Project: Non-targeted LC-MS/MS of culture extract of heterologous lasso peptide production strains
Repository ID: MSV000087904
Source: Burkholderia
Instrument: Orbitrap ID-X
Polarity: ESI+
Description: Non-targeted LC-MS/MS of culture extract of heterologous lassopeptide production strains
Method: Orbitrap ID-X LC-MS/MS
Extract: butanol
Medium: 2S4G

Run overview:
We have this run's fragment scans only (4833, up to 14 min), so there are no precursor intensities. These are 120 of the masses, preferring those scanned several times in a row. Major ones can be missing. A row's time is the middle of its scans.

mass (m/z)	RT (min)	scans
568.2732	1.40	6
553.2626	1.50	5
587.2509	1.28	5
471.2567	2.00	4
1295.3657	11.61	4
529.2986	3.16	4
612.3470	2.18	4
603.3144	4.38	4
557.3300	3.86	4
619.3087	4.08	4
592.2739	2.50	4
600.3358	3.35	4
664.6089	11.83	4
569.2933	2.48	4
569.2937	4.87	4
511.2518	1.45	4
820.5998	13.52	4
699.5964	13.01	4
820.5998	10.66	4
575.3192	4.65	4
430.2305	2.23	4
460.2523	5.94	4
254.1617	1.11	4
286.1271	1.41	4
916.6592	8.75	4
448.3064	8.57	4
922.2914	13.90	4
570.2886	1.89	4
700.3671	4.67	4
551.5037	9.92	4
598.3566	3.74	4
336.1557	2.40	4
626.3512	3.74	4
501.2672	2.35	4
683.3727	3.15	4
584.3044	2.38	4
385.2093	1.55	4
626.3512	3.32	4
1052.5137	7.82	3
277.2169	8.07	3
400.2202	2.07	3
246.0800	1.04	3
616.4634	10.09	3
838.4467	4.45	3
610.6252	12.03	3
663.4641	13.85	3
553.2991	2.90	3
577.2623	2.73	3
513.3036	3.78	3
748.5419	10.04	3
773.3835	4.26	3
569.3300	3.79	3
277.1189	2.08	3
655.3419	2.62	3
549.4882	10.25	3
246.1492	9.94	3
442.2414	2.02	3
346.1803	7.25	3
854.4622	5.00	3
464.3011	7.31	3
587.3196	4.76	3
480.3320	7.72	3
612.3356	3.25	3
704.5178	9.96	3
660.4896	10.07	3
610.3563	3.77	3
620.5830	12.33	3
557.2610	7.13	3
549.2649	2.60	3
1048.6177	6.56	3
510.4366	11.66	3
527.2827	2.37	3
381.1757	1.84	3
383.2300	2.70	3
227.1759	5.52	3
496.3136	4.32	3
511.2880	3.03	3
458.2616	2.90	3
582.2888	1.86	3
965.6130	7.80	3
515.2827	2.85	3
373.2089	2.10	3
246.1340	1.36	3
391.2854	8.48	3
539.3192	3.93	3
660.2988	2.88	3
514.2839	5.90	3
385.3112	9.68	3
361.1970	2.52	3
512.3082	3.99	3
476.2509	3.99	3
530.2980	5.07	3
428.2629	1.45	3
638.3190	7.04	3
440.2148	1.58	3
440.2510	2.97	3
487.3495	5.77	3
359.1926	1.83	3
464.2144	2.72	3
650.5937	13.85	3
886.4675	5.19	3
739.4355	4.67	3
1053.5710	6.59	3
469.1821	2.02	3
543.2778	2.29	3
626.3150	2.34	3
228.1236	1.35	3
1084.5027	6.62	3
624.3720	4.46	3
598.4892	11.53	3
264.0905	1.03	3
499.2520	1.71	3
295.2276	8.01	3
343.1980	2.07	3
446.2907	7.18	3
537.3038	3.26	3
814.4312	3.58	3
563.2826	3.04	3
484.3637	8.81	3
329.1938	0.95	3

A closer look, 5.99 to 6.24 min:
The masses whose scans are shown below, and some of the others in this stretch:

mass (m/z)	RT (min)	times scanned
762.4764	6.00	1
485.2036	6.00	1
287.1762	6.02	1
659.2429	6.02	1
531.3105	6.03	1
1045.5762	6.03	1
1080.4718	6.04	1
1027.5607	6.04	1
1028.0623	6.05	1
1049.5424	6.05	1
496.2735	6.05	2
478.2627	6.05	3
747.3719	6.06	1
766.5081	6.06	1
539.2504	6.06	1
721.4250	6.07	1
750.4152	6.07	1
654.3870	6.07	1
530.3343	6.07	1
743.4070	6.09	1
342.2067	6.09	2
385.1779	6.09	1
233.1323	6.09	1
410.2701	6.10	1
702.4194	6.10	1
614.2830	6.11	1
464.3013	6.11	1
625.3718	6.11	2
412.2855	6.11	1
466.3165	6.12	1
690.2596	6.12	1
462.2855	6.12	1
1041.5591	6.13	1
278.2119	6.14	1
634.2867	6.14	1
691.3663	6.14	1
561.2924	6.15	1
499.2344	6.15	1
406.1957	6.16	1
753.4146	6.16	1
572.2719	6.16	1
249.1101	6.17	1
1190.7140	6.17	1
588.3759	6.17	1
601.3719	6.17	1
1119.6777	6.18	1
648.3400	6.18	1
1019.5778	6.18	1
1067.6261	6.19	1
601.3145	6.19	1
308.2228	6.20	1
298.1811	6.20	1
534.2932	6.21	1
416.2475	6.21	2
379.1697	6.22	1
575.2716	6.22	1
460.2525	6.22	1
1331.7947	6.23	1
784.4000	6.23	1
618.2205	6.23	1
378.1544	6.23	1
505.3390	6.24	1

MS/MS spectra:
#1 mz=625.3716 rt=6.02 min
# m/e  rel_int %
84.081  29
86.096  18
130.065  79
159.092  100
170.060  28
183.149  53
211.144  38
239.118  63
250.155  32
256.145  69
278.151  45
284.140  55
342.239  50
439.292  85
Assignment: Tentative composition C33H49N6O6+.
Structure candidates for C33H48N6O6 [M+H]+, most likely first:
  CC(C)CC(NC(=O)C1CCCN1C(=O)C(CC(C)C)NC(=O)C1CCCN1C(=O)C(N)Cc1c[nH]c2ccccc12)C(=O)O (in silico) 11%
  CC(C)CC(NC(=O)C1CCCN1C(=O)C(CC(C)C)NC(=O)C(N)Cc1c[nH]c2ccccc12)C(=O)N1CCCC1C(=O)O 3%
  something else 86%
Annotated peaks:
  m/z 84.081 C5H10N+
  m/z 86.096 C5H12N+
  m/z 130.065 C9H8N+
  m/z 159.092 C10H11N2+
  m/z 170.060 C11H8NO+
  m/z 183.149 C10H19N2O+
  m/z 211.144 C11H19N2O2+
  m/z 239.118 C15H15N2O+
  m/z 250.155 C13H20N3O2+
  m/z 256.145 C15H18N3O+
  m/z 278.151 C14H20N3O3+
  m/z 284.140 C16H18N3O2+
  m/z 342.239 C17H32N3O4+
  m/z 439.292 C22H39N4O5+ (C11H10N2O lost)

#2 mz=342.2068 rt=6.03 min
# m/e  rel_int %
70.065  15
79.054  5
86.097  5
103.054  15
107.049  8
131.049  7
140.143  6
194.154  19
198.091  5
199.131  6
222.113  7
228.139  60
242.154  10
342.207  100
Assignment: Composition C21H28NO3+; not identified further.
Annotated peaks:
  m/z 70.065 C4H8N+
  m/z 79.054 C6H7+
  m/z 86.097 C5H12N+
  m/z 103.054 C8H7+
  m/z 107.049 C7H7O+
  m/z 131.049 C9H7O+
  m/z 140.143 C9H18N+
  m/z 194.154 C12H20NO+ (C9H8O2 lost)
  m/z 198.091 C13H12NO+ (C8H16O2 lost)
  m/z 222.113 C12H16NO3+ (C9H12 lost)
  m/z 228.139 C15H18NO+ (C6H10O2 lost)
  m/z 242.154 C16H20NO+ (C5H8O2 lost)
  m/z 342.207 C21H28NO3+ precursor

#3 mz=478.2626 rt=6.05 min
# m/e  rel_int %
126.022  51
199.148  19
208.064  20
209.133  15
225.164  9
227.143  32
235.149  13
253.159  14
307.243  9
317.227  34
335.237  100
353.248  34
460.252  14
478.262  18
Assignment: Composition C26H40NO5S+; not identified further. Likely class: Steroids and steroid derivatives.
Annotated peaks:
  m/z 126.022 C2H8NO3S+
  m/z 199.148 C15H19+
  m/z 208.064 C7H14NO4S+
  m/z 209.133 C16H17+
  m/z 225.164 C17H21+
  m/z 227.143 C16H19O+
  m/z 235.149 C18H19+
  m/z 253.159 C18H21O+
  m/z 307.243 C23H31+ (C3H9NO5S lost)
  m/z 317.227 C24H29+
  m/z 335.237 C24H31O+
  m/z 353.248 C24H33O2+ (C2H7NO3S lost)
  m/z 460.252 C26H38NO4S+ (H2O lost)
  m/z 478.262 C26H40NO5S+ precursor

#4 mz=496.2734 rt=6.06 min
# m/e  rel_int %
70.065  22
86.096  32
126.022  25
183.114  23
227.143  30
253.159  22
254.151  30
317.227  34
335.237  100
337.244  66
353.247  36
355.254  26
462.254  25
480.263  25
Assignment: Composition C26H42NO6S+; not identified further. Likely class: Steroids and steroid derivatives.
Annotated peaks:
  m/z 70.065 C4H8N+
  m/z 86.096 C5H12N+
  m/z 126.022 C2H8NO3S+
  m/z 227.143 C16H19O+
  m/z 253.159 C18H21O+
  m/z 254.151 C14H22O4+•
  m/z 317.227 C24H29+
  m/z 335.237 C24H31O+
  m/z 337.244 C20H35NOS+•
  m/z 353.247 C24H33O2+

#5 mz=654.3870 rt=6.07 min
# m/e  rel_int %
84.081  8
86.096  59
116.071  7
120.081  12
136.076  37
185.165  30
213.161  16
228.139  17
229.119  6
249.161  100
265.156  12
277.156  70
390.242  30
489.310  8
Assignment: Tentative composition C35H52N5O7+.
Structure candidates for C35H51N5O7 [M+H]+, most likely first:
  CCC(C)C(NC(=O)C(CC(C)C)NC(=O)C(Cc1ccc(O)cc1)NC(=O)C(NC(=O)C(N)Cc1ccccc1)C(C)C)C(=O)O 11%
  CC(C)CC(N)C(=O)NC(Cc1ccc(O)cc1)C(=O)NC(CC(C)C)C(=O)NC(Cc1ccccc1)C(=O)NC(C(=O)O)C(C)C (in silico) 8%
  something else 81%
Annotated peaks:
  m/z 84.081 C5H10N+
  m/z 86.096 C5H12N+
  m/z 116.071 C5H10NO2+
  m/z 120.081 C8H10N+
  m/z 136.076 C8H10NO+
  m/z 185.165 C10H21N2O+
  m/z 213.161 C11H21N2O2+
  m/z 228.139 C15H18NO+
  m/z 229.119 C10H17N2O4+
  m/z 249.161 C14H21N2O2+
  m/z 277.156 C18H19N3+•

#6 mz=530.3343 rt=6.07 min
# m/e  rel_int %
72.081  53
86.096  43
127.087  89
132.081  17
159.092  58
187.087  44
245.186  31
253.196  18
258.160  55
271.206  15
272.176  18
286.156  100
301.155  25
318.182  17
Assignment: Likely formula C28H43N5O5 ([M+H]+, ion C28H44N5O5+).
Annotated peaks:
  m/z 72.081 C4H10N+
  m/z 86.096 C5H12N+
  m/z 127.087 C6H11N2O+
  m/z 132.081 C9H10N+
  m/z 159.092 C10H11N2+
  m/z 187.087 C11H11N2O+
  m/z 245.186 C12H25N2O3+
  m/z 253.196 C19H25+
  m/z 258.160 C15H20N3O+
  m/z 271.206 C19H27O+
  m/z 272.176 C16H22N3O+
  m/z 286.156 C16H20N3O2+
  m/z 301.155 C17H21N2O3+
  m/z 318.182 C17H24N3O3+

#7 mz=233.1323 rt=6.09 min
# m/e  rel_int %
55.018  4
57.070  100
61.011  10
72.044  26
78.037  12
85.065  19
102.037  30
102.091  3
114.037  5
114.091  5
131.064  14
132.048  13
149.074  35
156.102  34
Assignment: Likely formula C10H20N2O2S ([M+H]+, ion C10H21N2O2S+). Likely class: Carboxylic acids and derivatives.
Structure candidates for C10H20N2O2S [M+H]+, most likely first:
  CCC(C)C(=O)NCCC(=O)NCCS (in silico) 15%
  something else 85%
Annotated peaks:
  m/z 57.070 C4H9+ (C6H12N2O2S lost)
  m/z 61.011 C2H5S+ (C8H16N2O2 lost)
  m/z 72.044 C3H6NO+ (C7H15NOS lost)
  m/z 78.037 C2H8NS+ (C8H13NO2 lost)
  m/z 85.065 C5H9O+ (C5H12N2OS lost)
  m/z 102.037 C4H8NS+ (C6H13NO2 lost)
  m/z 114.037 C5H8NS+ (C5H13NO2 lost)
  m/z 114.091 C6H12NO+ (C4H9NOS lost)
  m/z 131.064 C5H11N2S+ (C5H10O2 lost)
  m/z 132.048 C5H10NOS+ (C5H11NO lost)
  m/z 149.074 C5H13N2OS+ (C5H8O lost)
  m/z 156.102 C8H14NO2+ (C2H7NS lost)

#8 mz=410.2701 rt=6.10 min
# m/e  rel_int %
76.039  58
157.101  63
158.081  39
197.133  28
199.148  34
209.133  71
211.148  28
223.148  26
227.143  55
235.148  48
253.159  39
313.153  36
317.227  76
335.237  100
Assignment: Tentative composition C26H36NO3+.
Annotated peaks:
  m/z 76.039 C2H6NO2+
  m/z 157.101 C12H13+
  m/z 158.081 C7H12NO3+
  m/z 197.133 C15H17+
  m/z 199.148 C15H19+
  m/z 209.133 C16H17+
  m/z 211.148 C16H19+ (C10H17NO3 lost)
  m/z 223.148 C17H19+ (C9H17NO3 lost)
  m/z 227.143 C16H19O+ (C10H17NO2 lost)
  m/z 235.148 C18H19+ (C8H17NO3 lost)
  m/z 253.159 C18H21O+ (C8H15NO2 lost)
  m/z 317.227 C24H29+ (C2H7NO3 lost)
  m/z 335.237 C24H31O+ (C2H5NO2 lost)

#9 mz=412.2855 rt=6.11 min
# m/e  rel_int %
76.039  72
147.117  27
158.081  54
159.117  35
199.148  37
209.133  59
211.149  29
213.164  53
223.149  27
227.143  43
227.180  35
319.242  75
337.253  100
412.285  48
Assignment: Composition C26H38NO3+; not identified further. Likely class: Steroids and steroid derivatives.
Annotated peaks:
  m/z 76.039 C2H6NO2+
  m/z 147.117 C11H15+
  m/z 158.081 C7H12NO3+
  m/z 159.117 C12H15+
  m/z 199.148 C15H19+
  m/z 209.133 C16H17+
  m/z 211.149 C16H19+
  m/z 213.164 C16H21+ (C10H17NO3 lost)
  m/z 223.149 C17H19+ (C9H19NO3 lost)
  m/z 227.143 C16H19O+ (C10H19NO2 lost)
  m/z 227.180 C17H23+ (C9H15NO3 lost)
  m/z 319.242 C24H31+ (C2H7NO3 lost)
  m/z 337.253 C24H33O+ (C2H5NO2 lost)
  m/z 412.285 C26H38NO3+ precursor

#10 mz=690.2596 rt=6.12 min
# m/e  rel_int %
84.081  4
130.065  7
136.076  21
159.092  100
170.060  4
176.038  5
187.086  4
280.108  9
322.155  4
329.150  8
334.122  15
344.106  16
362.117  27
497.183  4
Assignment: Likely formula C35H39N5O8S ([M+H]+, ion C35H40N5O8S+). Likely class: Polypeptides.
Structure candidates for C35H39N5O8S [M+H]+, most likely first:
  CS(=O)CCC(NC=O)C(=O)NC(Cc1c[nH]c2ccccc12)C(=O)NC(Cc1ccc(O)cc1)C(=O)NC(Cc1ccccc1)C(=O)O (in silico) 15%
  something else 85%
Annotated peaks:
  m/z 84.081 C5H10N+
  m/z 130.065 C9H8N+
  m/z 136.076 C8H10NO+
  m/z 159.092 C10H11N2+
  m/z 176.038 C6H10NO3S+
  m/z 497.183 C28H25N4O5+ (C7H15NO3S lost)

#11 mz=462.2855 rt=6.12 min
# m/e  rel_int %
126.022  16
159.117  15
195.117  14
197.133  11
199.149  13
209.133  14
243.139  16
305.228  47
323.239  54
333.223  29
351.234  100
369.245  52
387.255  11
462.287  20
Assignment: Likely formula C26H39NO6 ([M+H]+, ion C26H40NO6+).

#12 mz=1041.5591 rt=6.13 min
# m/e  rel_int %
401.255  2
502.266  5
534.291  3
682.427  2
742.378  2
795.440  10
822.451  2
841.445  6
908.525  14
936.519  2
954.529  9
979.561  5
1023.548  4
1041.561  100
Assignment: Likely formula C24H39N5O7 ([2M+Na]+, ion C48H78N10NaO14+). Another ion of the same compound would help confirm this.
Annotated peaks:
  m/z 979.561 C47H76N10NaO11+ (CH2O3 lost)
  m/z 1023.548 C48H76N10NaO13+ (H2O lost)
  m/z 1041.561 C48H78N10NaO14+ precursor

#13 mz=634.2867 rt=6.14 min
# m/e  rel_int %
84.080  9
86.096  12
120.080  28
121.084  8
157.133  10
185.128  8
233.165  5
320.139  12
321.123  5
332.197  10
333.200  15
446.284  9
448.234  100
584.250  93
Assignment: By mass alone: 120.080 C8H10N+, 86.096 C5H12N+, 84.080 C5H10N+. Commonly read as 120.080 (phenylalanine immonium), though other structures fit.

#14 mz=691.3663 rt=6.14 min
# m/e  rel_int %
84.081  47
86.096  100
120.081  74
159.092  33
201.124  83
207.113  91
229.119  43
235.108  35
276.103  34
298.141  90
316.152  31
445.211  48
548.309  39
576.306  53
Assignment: Likely formula C33H50N6O10 ([M+H]+, ion C33H51N6O10+). Likely class: Polypeptides.
Annotated peaks:
  m/z 84.081 C5H10N+
  m/z 86.096 C5H12N+
  m/z 120.081 C8H10N+
  m/z 159.092 C10H11N2+
  m/z 201.124 C9H17N2O3+
  m/z 207.113 C11H15N2O2+
  m/z 235.108 C12H15N2O3+
  m/z 276.103 C6H18N3O9+
  m/z 445.211 C24H31NO7+•
  m/z 548.309 C27H42N5O7+ (C6H9NO3 lost)

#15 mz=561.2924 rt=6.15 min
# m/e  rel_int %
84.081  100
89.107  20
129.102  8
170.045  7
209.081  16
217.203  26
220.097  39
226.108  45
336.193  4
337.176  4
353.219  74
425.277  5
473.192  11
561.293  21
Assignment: By mass alone: 170.045 C7H8NO4+, 129.102 C6H13N2O+, 89.107 C4H13N2+, 84.081 C5H10N+. Commonly read as 84.081 (lysine or pipecolate immonium), though other structures fit. Formula candidates: C28H41N4O8+ 0.16.

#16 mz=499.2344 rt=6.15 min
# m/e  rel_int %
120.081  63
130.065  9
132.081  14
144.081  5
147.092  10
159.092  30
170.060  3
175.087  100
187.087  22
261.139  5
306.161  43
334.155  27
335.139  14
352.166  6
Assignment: Tentatively NC(Cc1ccccc1)C(=O)NC(Cc1c[nH]c2ccccc12)C(=O)NC(Cc1ccccc1)C(=O)O or a related isomer (C29H30N4O4, [M+H]+). Likely class: Polypeptides.
Annotated peaks:
  m/z 120.081 C8H10N+
  m/z 130.065 C9H8N+
  m/z 132.081 C9H10N+
  m/z 144.081 C10H10N+
  m/z 147.092 C9H11N2+
  m/z 159.092 C10H11N2+
  m/z 175.087 C10H11N2O+
  m/z 187.087 C11H11N2O+
  m/z 261.139 C18H17N2+
  m/z 306.161 C19H20N3O+ (C10H11NO3 lost)
  m/z 334.155 C20H20N3O2+ (C9H11NO2 lost)
  m/z 335.139 C20H19N2O3+ (C9H12N2O lost)
  m/z 352.166 C20H22N3O3+ (C9H9NO lost)

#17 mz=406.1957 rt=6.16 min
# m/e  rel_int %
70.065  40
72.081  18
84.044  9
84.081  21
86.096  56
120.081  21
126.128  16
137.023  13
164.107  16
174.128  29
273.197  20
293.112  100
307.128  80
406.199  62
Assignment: By mass alone: 174.128 C12H16N+, 164.107 C10H14NO+, 126.128 C8H16N+, 120.081 C8H10N+, 86.096 C5H12N+, 84.081 C5H10N+, 84.044 C4H6NO+, 72.081 C4H10N+, 70.065 C4H8N+. Commonly read as 120.081 (phenylalanine immonium), 86.096 (leucine or isoleucine immonium), 84.081 (lysine or pipecolate immonium), though other structures fit.

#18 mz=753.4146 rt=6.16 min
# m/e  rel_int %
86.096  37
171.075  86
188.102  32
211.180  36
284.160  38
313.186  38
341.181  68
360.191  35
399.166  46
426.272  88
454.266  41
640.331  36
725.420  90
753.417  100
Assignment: Neutral losses: CO to 725.420.

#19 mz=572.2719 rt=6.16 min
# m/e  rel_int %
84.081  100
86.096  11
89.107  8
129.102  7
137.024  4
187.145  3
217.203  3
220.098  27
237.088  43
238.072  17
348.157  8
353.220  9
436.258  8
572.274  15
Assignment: By mass alone: 129.102 C6H13N2O+, 89.107 C4H13N2+, 86.096 C5H12N+, 84.081 C5H10N+. Commonly read as 84.081 (lysine or pipecolate immonium), though other structures fit. Formula candidates: C28H38N5O8+ 0.08.

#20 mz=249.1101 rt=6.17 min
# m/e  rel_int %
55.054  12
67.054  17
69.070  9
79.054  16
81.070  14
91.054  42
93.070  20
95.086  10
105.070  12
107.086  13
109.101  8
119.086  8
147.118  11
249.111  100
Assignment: By mass alone: 147.118 C11H15+, 119.086 C9H11+, 109.101 C8H13+, 107.086 C8H11+, 105.070 C8H9+, 95.086 C7H11+, 93.070 C7H9+, 91.054 C7H7+, 81.070 C6H9+, 79.054 C6H7+, 69.070 C5H9+, 67.054 C5H7+, 55.054 C4H7+. Commonly read as 91.054 (benzyl or tropylium), though other structures fit.

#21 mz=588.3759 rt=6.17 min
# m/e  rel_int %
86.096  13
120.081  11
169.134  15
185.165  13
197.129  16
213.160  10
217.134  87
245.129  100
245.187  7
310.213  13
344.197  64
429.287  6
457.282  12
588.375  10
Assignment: Tentatively CCC(C)C(NC(=O)C1CCCN1C(=O)C(N)Cc1ccccc1)C(=O)NC(CC(C)C)C(=O)NC(C(=O)O)C(C)C or a related isomer (C31H49N5O6, [M+H]+). Likely class: Polypeptides.
Annotated peaks:
  m/z 86.096 C5H12N+
  m/z 120.081 C8H10N+
  m/z 169.134 C9H17N2O+
  m/z 185.165 C10H21N2O+
  m/z 197.129 C10H17N2O2+
  m/z 213.160 C11H21N2O2+
  m/z 217.134 C13H17N2O+
  m/z 245.129 C14H17N2O2+
  m/z 245.187 C12H25N2O3+
  m/z 310.213 C16H28N3O3+
  m/z 344.197 C19H26N3O3+
  m/z 429.287 C24H37N4O3+ (C7H13NO3 lost)
  m/z 457.282 C25H37N4O4+ (C6H13NO2 lost)
  m/z 588.375 C31H50N5O6+ precursor

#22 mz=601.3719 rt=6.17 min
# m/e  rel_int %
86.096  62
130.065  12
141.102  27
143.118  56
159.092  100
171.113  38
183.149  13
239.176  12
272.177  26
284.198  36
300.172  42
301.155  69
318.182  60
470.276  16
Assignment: Likely formula C31H48N6O6 ([M+H]+, ion C31H49N6O6+).
Annotated peaks:
  m/z 86.096 C5H12N+
  m/z 130.065 C9H8N+
  m/z 141.102 C7H13N2O+
  m/z 143.118 C7H15N2O+
  m/z 159.092 C10H11N2+
  m/z 171.113 C8H15N2O2+
  m/z 183.149 C10H19N2O+
  m/z 239.176 C13H23N2O2+
  m/z 272.177 C16H22N3O+
  m/z 284.198 C14H26N3O3+
  m/z 300.172 C17H22N3O2+
  m/z 301.155 C17H21N2O3+
  m/z 318.182 C17H24N3O3+
  m/z 470.276 C25H36N5O4+ (C6H13NO2 lost)

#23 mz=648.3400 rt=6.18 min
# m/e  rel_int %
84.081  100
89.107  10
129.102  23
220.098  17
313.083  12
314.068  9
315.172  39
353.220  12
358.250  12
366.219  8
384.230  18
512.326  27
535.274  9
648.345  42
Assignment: Tentative composition C35H46N5O7+.
Structure candidates for C35H45N5O7 [M+H]+, most likely first:
  COC(=O)C1CC=CCc2ccc3c(c2)c2cc(ccc2n3C(=O)OC(C)(C)C)CC(NC(C)=O)C(=O)NC(CCCCN)C(=O)N1 14%
  something else 86%
Annotated peaks:
  m/z 84.081 C5H10N+
  m/z 89.107 C4H13N2+
  m/z 129.102 C6H13N2O+
  m/z 220.098 C12H14NO3+
  m/z 315.172 C21H21N3+•
  m/z 358.250 C21H32N3O2+
  m/z 366.219 C22H28N3O2+
  m/z 512.326 C33H42N3O2+ (C2H4N2O5 lost)
  m/z 648.345 C35H46N5O7+ precursor

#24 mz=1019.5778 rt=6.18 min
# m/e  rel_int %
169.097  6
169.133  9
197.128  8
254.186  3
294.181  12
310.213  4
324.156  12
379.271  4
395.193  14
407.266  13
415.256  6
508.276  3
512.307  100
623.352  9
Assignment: Elutes with scan 12, and the two masses fit one molecule, C24H39N5O7, as [2M+Na]+ there and [2M+H]+ here. The ion is then C48H79N10O14+.
Annotated peaks:
  m/z 169.097 C8H13N2O2+
  m/z 169.133 C9H17N2O+
  m/z 197.128 C10H17N2O2+
  m/z 294.181 C15H24N3O3+
  m/z 324.156 C15H22N3O5+

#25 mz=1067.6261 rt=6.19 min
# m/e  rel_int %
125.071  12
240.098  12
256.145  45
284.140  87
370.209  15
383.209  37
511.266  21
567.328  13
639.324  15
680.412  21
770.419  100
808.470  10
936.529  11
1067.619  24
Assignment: By mass alone: 125.071 C6H9N2O+.

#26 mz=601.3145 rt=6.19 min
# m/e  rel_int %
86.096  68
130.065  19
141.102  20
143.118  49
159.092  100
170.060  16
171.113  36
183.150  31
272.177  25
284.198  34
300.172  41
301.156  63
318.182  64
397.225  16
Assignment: Tentative composition C33H41N6O5+.
Annotated peaks:
  m/z 86.096 C5H12N+
  m/z 130.065 C9H8N+
  m/z 141.102 C7H13N2O+
  m/z 143.118 C7H15N2O+
  m/z 159.092 C10H11N2+
  m/z 170.060 C11H8NO+
  m/z 171.113 C8H15N2O2+
  m/z 183.150 C10H19N2O+
  m/z 272.177 C16H22N3O+
  m/z 284.198 C14H26N3O3+
  m/z 300.172 C17H22N3O2+
  m/z 301.156 C17H21N2O3+
  m/z 318.182 C17H24N3O3+

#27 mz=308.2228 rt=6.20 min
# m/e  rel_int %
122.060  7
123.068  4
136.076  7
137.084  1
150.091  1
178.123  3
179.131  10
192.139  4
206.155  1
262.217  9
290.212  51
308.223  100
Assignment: Likely formula C18H29NO3 ([M+H]+, ion C18H30NO3+). Likely class: Pyridines and derivatives.
Annotated peaks:
  m/z 122.060 C7H8NO+ (C11H22O2 lost)
  m/z 136.076 C8H10NO+ (C10H20O2 lost)
  m/z 178.123 C11H16NO+ (C7H14O2 lost)
  m/z 179.131 C11H17NO+•
  m/z 192.139 C12H18NO+ (C6H12O2 lost)
  m/z 262.217 C17H28NO+ (CH2O2 lost)
  m/z 290.212 C18H28NO2+ (H2O lost)
  m/z 308.223 C18H30NO3+ precursor

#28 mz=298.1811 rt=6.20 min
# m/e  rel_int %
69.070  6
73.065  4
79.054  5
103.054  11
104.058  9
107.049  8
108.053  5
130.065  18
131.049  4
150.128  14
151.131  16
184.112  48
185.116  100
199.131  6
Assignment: Tentative composition C19H24NO2+. Much of the strong signal is not assigned to this ion.

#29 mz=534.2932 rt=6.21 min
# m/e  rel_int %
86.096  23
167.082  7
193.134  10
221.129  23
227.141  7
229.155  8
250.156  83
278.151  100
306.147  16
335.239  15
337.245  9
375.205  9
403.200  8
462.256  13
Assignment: By mass alone: 167.082 C8H11N2O2+, 86.096 C5H12N+. Commonly read as 86.096 (leucine or isoleucine immonium), though other structures fit.

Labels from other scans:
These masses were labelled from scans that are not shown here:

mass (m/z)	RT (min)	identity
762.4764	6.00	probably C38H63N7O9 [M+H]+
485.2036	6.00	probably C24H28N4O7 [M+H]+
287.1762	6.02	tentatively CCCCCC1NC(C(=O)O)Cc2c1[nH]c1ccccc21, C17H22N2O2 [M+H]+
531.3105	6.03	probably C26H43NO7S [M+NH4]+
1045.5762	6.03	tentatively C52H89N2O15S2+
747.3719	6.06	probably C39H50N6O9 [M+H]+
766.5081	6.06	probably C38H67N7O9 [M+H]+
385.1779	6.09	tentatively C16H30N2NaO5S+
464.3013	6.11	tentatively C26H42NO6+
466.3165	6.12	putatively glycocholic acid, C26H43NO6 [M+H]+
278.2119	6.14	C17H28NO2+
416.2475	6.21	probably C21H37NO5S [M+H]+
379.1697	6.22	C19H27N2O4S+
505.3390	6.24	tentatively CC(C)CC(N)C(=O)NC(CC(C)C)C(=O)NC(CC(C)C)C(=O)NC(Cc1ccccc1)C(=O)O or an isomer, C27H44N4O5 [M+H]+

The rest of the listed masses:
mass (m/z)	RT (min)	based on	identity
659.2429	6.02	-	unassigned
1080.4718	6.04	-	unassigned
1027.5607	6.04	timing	probably [2M+H]+ of the molecule that gives 531.3105 (C26H43NO7S)
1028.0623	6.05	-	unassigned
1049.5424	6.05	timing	probably [2M+Na]+ of the molecule that gives 531.3105 (C26H43NO7S)
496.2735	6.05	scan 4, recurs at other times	C26H42NO6S+ (perhaps background, or a peak's tail)
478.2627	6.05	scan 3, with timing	probably [M+H-2H2O]+ of the molecule that gives 531.3105 (C26H43NO7S)
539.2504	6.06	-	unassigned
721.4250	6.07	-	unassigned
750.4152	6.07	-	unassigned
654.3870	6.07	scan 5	tentatively C35H52N5O7+
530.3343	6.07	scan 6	probably C28H43N5O5 [M+H]+
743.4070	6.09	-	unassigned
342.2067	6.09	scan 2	C21H28NO3+
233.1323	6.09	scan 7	probably C10H20N2O2S [M+H]+
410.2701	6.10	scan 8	tentatively C26H36NO3+
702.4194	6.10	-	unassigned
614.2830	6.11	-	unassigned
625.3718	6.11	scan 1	tentatively C33H49N6O6+
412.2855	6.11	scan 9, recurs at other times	C26H38NO3+ (perhaps background, or a peak's tail)
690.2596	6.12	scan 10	probably C35H39N5O8S [M+H]+
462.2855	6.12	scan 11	probably C26H39NO6 [M+H]+
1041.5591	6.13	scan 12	probably C24H39N5O7 [2M+Na]+
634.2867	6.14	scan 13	unassigned
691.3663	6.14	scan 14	probably C33H50N6O10 [M+H]+
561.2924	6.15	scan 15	unassigned
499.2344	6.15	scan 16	tentatively NC(Cc1ccccc1)C(=O)NC(Cc1c[nH]c2ccccc12)C(=O)NC(Cc1ccccc1)C(=O)O or an isomer, C29H30N4O4 [M+H]+
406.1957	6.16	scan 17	unassigned
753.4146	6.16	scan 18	unassigned
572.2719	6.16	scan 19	unassigned
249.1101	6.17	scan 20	unassigned
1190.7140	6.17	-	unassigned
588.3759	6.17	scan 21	tentatively CCC(C)C(NC(=O)C1CCCN1C(=O)C(N)Cc1ccccc1)C(=O)NC(CC(C)C)C(=O)NC(C(=O)O)C(C)C or an isomer, C31H49N5O6 [M+H]+
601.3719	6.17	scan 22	probably C31H48N6O6 [M+H]+
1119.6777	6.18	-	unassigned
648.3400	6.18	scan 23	tentatively C35H46N5O7+
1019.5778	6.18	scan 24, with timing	probably [2M+H]+ of the molecule that gives 1041.5591 (C24H39N5O7)
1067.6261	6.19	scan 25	unassigned
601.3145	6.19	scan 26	tentatively C33H41N6O5+
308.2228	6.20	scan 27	probably C18H29NO3 [M+H]+
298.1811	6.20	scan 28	tentatively C19H24NO2+ (the spectrum may be mixed)
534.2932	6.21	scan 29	unassigned
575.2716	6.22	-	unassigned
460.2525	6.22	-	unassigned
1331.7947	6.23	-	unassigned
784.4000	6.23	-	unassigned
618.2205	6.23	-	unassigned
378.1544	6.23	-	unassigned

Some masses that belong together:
- At 6.03 min, 4 masses probably come from one molecule, C26H43NO7S: 531.3105 [M+NH4]+, 478.2627 [M+H-2H2O]+, 1027.5607 [2M+H]+ and 1049.5424 [2M+Na]+.
- At 6.13 min, 2 masses probably come from one molecule, C24H39N5O7: 1041.5591 [2M+Na]+ and 1019.5778 [2M+H]+.